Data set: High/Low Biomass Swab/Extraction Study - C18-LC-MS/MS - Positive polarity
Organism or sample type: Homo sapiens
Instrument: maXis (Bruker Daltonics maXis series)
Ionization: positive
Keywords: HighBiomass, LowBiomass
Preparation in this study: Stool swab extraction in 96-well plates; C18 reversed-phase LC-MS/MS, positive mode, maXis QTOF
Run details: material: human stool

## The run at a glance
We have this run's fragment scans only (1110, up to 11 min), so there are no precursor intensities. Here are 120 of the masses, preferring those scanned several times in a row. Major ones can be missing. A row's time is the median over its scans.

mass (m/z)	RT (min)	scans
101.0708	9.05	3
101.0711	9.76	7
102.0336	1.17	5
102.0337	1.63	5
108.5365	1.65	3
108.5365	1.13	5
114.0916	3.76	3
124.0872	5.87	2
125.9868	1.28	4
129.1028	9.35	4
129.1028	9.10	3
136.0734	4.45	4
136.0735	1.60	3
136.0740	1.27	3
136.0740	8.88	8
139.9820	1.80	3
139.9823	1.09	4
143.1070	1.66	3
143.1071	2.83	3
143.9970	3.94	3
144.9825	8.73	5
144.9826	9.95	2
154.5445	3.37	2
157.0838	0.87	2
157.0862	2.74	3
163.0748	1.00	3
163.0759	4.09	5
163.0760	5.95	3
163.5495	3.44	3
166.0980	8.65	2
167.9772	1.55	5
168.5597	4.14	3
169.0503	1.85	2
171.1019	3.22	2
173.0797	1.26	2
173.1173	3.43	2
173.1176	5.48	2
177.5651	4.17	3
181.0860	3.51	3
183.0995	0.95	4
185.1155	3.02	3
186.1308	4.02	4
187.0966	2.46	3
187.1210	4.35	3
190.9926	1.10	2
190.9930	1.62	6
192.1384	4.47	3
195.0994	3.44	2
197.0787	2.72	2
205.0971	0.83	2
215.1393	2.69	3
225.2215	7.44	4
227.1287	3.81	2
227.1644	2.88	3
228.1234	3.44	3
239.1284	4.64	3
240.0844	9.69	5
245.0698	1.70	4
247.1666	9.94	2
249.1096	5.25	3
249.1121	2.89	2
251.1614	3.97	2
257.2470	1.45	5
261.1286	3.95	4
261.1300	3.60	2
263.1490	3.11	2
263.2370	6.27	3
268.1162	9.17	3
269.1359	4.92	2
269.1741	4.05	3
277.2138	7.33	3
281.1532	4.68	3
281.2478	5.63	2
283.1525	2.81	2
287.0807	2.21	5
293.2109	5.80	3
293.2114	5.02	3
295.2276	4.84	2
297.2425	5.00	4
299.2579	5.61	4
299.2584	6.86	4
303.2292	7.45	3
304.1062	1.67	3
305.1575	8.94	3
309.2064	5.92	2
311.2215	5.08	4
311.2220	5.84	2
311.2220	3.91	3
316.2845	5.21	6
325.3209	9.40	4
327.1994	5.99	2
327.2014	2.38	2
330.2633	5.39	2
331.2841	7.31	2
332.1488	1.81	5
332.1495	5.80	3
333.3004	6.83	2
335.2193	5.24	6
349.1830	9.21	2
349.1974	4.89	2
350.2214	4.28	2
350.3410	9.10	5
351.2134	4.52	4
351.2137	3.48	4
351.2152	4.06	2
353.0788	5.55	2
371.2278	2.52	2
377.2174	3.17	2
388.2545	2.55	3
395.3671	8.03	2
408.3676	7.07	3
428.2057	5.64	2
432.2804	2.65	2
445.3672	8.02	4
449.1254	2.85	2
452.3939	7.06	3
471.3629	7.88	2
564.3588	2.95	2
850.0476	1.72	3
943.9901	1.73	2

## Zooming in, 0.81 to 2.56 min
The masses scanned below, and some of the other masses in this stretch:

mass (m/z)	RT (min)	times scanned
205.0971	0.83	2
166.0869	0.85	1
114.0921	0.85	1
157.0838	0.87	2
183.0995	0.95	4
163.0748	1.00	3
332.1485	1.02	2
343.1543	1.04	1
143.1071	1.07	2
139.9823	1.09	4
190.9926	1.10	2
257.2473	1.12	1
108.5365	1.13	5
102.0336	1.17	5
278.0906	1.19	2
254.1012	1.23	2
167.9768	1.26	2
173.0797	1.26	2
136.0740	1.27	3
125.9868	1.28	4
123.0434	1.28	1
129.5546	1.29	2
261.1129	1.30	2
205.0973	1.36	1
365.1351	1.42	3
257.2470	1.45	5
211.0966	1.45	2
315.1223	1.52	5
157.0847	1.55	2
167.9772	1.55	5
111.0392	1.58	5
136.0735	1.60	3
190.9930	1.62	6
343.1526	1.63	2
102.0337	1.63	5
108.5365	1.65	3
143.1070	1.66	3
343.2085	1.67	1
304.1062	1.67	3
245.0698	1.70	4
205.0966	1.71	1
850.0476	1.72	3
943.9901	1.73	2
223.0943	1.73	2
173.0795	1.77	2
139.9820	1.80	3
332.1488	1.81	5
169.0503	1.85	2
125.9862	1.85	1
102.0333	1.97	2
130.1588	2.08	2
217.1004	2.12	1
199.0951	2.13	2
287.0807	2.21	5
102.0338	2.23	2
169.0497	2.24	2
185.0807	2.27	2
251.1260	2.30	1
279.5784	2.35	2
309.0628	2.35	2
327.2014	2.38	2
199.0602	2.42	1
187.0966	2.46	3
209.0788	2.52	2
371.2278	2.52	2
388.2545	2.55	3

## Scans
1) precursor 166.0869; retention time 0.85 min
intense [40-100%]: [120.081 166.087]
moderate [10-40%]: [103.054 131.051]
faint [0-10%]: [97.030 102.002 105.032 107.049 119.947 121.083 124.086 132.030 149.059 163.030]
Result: C9H12NO2+; most likely C9H11NO2 as [M+H]+. No structure assigned. Estimated probability 0.89.
Peak formulas, by exact mass:
- m/z 97.030 C5H5O2+ (C4H7N lost)
- m/z 103.054 C8H7+ (CH5NO2 lost)
- m/z 107.049 C7H7O+ (C2H5NO lost)
- m/z 120.081 C8H10N+ (CH2O2 lost)
- m/z 149.059 C9H9O2+ (NH3 lost)
- m/z 166.087 C9H12NO2+ (precursor)

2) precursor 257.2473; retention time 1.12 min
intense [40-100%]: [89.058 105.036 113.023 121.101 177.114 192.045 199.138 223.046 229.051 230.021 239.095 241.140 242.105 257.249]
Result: Ion formula probably C16H33O2+. A better scan would help confirm this. Some main peaks are unassigned, so the spectrum may be mixed.

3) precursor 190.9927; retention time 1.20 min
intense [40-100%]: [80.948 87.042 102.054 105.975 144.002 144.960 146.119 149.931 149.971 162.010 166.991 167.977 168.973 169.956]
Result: No formula scored well. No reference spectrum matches.

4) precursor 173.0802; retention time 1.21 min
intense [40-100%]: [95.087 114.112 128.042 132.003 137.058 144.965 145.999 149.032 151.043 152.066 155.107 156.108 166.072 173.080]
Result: Ion formula probably C8H13O4+. This spectrum alone may not be enough to confirm it. Some main peaks are unassigned, so the spectrum may be mixed.

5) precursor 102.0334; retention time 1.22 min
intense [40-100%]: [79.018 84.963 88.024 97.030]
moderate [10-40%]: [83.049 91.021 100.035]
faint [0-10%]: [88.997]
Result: No formula scored well. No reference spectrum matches.

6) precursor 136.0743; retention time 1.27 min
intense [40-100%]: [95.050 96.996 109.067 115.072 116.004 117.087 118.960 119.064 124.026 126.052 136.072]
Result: Ion formula probably C6H11NNaO+. This ion alone may not settle the call. Some main peaks are unassigned, so the spectrum may be mixed.

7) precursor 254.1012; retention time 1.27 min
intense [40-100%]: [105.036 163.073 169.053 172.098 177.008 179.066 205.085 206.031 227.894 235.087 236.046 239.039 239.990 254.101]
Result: No formula scored well. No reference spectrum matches.

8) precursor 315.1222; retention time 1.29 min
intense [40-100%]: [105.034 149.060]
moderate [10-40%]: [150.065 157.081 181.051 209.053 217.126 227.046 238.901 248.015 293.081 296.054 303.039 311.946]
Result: Tentatively Diethylene glycol dibenzoate, O=C(OCCOCCOC(=O)c1ccccc1)c1ccccc1 or a related isomer (C18H18O5, [M+H]+). Some main peaks are unassigned, so the spectrum may be mixed.

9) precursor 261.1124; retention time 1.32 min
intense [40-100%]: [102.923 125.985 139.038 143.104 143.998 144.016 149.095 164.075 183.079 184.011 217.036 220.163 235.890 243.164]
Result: Ion formula probably C13H18NaO4+. This ion alone may not settle the call. Some main peaks are unassigned, so the spectrum may be mixed.

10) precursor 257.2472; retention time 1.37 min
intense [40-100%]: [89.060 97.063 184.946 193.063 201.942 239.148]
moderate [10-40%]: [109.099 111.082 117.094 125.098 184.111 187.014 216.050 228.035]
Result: Fragments with one fitting formula: 89.060 C4H9O2+. Possible markers: 89.060 (polyethylene glycol unit). No formula scored well. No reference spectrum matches.

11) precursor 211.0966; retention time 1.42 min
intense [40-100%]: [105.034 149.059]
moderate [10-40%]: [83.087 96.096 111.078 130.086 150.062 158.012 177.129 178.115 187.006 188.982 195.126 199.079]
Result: C11H15O4+; most likely C11H14O4 as [M+H]+. No structure assigned.

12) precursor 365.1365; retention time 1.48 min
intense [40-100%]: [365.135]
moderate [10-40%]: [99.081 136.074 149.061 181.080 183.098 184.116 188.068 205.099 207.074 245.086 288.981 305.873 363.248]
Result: Composition C20H22NaO5+; not identified further. This ion alone may not settle the call. Some main peaks are unassigned, so the spectrum may be mixed.

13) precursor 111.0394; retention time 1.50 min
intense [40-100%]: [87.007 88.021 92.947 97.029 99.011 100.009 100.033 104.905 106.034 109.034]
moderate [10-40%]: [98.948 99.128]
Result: No formula scored well. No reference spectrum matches.

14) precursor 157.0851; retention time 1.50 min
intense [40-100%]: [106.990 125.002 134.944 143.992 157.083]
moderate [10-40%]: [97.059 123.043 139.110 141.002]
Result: Ion formula probably C6H14NaO3+. This ion alone may not settle the call. Some main peaks are unassigned, so the spectrum may be mixed.

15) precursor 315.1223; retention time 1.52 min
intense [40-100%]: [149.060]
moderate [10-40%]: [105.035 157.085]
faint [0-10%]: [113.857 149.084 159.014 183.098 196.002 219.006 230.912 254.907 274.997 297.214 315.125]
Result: Tentatively Diethylene glycol dibenzoate, O=C(OCCOCCOC(=O)c1ccccc1)c1ccccc1 or a related isomer (C18H18O5, [M+H]+). Estimated probability 0.57.
Possible structures for C18H18O5 [M+H]+ (probability):
- Diethylene glycol dibenzoate, O=C(OCCOCCOC(=O)c1ccccc1)c1ccccc1, p=0.43
- something else, p=0.57
Peak formulas, by exact mass:
- m/z 105.035 C7H5O+
- m/z 149.060 C9H9O2+ (C9H10O3 lost)
- m/z 157.085 C8H13O3+ (C10H6O2 lost)
- m/z 315.125 C18H19O5+ (precursor)

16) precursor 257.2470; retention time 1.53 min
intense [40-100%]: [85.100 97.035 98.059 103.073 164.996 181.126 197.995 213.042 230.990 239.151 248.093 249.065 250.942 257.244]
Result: Fragments with one fitting formula: 85.100 C6H13+. No formula scored well. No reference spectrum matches.

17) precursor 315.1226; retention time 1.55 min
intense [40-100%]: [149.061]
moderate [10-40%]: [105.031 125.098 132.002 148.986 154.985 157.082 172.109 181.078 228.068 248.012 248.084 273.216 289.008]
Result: Composition C18H19O5+; not identified further. A better scan would help confirm this. Some main peaks are unassigned, so the spectrum may be mixed.

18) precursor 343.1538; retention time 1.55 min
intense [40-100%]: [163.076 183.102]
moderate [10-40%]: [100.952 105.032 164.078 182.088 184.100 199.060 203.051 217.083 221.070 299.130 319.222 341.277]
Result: Ion formula probably C20H23O5+. Some main peaks are unassigned, so the spectrum may be mixed.

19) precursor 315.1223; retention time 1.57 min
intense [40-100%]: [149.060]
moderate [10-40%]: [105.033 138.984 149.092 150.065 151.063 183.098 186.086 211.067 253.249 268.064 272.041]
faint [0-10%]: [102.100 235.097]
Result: Ion formula probably C18H19O5+. A better scan would help confirm this. Some main peaks are unassigned, so the spectrum may be mixed.

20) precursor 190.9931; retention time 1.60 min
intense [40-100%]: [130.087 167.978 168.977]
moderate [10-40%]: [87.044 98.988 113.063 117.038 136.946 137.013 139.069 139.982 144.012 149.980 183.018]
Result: No formula scored well. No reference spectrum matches.

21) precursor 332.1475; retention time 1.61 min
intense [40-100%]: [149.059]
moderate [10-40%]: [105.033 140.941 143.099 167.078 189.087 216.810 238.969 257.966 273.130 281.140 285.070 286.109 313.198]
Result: Ion formula probably C18H22NO5+. A better scan would help confirm this. Some main peaks are unassigned, so the spectrum may be mixed.

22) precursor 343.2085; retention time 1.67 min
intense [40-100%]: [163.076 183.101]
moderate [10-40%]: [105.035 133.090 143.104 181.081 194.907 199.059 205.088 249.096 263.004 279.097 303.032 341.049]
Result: Composition C16H32NaO6+; not identified further. A better scan would help confirm this. Some main peaks are unassigned, so the spectrum may be mixed.

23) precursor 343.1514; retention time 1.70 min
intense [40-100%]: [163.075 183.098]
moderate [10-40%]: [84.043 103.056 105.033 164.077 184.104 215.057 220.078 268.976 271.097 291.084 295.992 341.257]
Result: Ion formula probably C20H23O5+. A better scan would help confirm this. Some main peaks are unassigned, so the spectrum may be mixed.

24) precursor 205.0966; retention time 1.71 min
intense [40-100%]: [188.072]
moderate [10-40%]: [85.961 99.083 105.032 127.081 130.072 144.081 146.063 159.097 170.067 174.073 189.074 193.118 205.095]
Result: Ion formula probably C11H13N2O2+. Some main peaks are unassigned, so the spectrum may be mixed.

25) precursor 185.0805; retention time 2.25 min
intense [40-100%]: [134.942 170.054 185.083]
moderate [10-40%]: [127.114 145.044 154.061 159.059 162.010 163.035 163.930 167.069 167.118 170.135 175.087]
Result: Composition C9H13O4+; not identified further. A better scan would help confirm this. Some main peaks are unassigned, so the spectrum may be mixed.

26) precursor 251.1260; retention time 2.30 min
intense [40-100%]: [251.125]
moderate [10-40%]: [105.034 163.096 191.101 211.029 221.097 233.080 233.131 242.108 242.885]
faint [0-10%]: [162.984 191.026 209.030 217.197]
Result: Ion formula probably C12H20NaO4+. This ion alone may not settle the call.

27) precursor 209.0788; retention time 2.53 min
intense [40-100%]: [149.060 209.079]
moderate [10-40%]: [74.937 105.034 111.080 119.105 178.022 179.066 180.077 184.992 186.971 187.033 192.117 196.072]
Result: Ion formula probably C9H14NaO4+. Some main peaks are unassigned, so the spectrum may be mixed.

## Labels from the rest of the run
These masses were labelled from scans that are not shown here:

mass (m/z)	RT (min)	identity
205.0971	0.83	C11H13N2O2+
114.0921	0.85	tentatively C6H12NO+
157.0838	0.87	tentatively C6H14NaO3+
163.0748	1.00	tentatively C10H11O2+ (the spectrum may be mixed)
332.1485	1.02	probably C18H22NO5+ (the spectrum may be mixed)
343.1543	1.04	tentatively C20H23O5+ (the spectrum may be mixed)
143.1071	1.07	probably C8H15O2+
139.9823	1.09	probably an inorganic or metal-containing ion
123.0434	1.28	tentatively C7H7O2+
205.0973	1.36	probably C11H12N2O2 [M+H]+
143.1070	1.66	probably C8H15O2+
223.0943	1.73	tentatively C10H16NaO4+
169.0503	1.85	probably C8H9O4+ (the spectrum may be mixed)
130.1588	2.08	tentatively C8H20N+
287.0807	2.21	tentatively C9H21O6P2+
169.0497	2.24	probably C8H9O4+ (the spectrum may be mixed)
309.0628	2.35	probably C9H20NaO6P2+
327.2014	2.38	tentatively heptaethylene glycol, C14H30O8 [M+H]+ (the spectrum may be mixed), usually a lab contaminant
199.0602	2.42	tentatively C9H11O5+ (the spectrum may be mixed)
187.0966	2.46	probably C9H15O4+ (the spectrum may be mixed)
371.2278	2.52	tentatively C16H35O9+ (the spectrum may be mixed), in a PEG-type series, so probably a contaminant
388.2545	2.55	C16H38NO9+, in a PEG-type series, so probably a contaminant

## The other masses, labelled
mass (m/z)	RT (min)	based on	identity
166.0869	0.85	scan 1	probably C9H11NO2 [M+H]+
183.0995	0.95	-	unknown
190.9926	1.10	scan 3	unknown
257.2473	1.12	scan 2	tentatively C16H33O2+ (the spectrum may be mixed)
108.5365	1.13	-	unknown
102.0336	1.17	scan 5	unknown
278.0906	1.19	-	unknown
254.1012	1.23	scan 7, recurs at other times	unknown (perhaps background, or a peak's tail)
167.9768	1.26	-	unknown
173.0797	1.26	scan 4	tentatively C8H13O4+ (the spectrum may be mixed)
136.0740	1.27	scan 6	tentatively C6H11NNaO+ (the spectrum may be mixed)
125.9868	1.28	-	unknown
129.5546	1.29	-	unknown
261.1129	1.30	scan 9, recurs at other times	tentatively C13H18NaO4+ (the spectrum may be mixed) (perhaps background, or a peak's tail)
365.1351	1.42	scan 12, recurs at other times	probably C20H22NaO5+ (the spectrum may be mixed) (perhaps background, or a peak's tail)
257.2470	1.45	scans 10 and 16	unknown
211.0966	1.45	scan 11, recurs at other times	probably C11H14O4 [M+H]+ (perhaps background, or a peak's tail)
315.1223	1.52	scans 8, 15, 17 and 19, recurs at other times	tentatively Diethylene glycol dibenzoate or an isomer, C18H18O5 [M+H]+ (the spectrum may be mixed), usually a lab contaminant (perhaps background, or a peak's tail)
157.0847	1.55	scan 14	tentatively C6H14NaO3+ (the spectrum may be mixed)
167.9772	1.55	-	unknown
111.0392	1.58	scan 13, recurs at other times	unknown (perhaps background, or a peak's tail)
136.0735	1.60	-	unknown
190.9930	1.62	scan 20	unknown
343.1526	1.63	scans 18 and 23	tentatively C20H23O5+ (the spectrum may be mixed)
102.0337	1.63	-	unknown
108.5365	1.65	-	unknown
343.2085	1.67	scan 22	probably C16H32NaO6+ (the spectrum may be mixed)
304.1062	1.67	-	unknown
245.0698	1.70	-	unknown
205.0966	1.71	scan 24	tentatively C11H13N2O2+ (the spectrum may be mixed)
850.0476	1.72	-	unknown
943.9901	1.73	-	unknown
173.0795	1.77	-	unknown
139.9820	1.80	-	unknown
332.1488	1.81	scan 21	tentatively C18H22NO5+ (the spectrum may be mixed)
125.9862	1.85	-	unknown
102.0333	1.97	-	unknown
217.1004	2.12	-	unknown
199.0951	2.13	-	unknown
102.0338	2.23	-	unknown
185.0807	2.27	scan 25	probably C9H13O4+ (the spectrum may be mixed)
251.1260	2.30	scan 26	tentatively C12H20NaO4+
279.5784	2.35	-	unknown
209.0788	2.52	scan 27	tentatively C9H14NaO4+ (the spectrum may be mixed)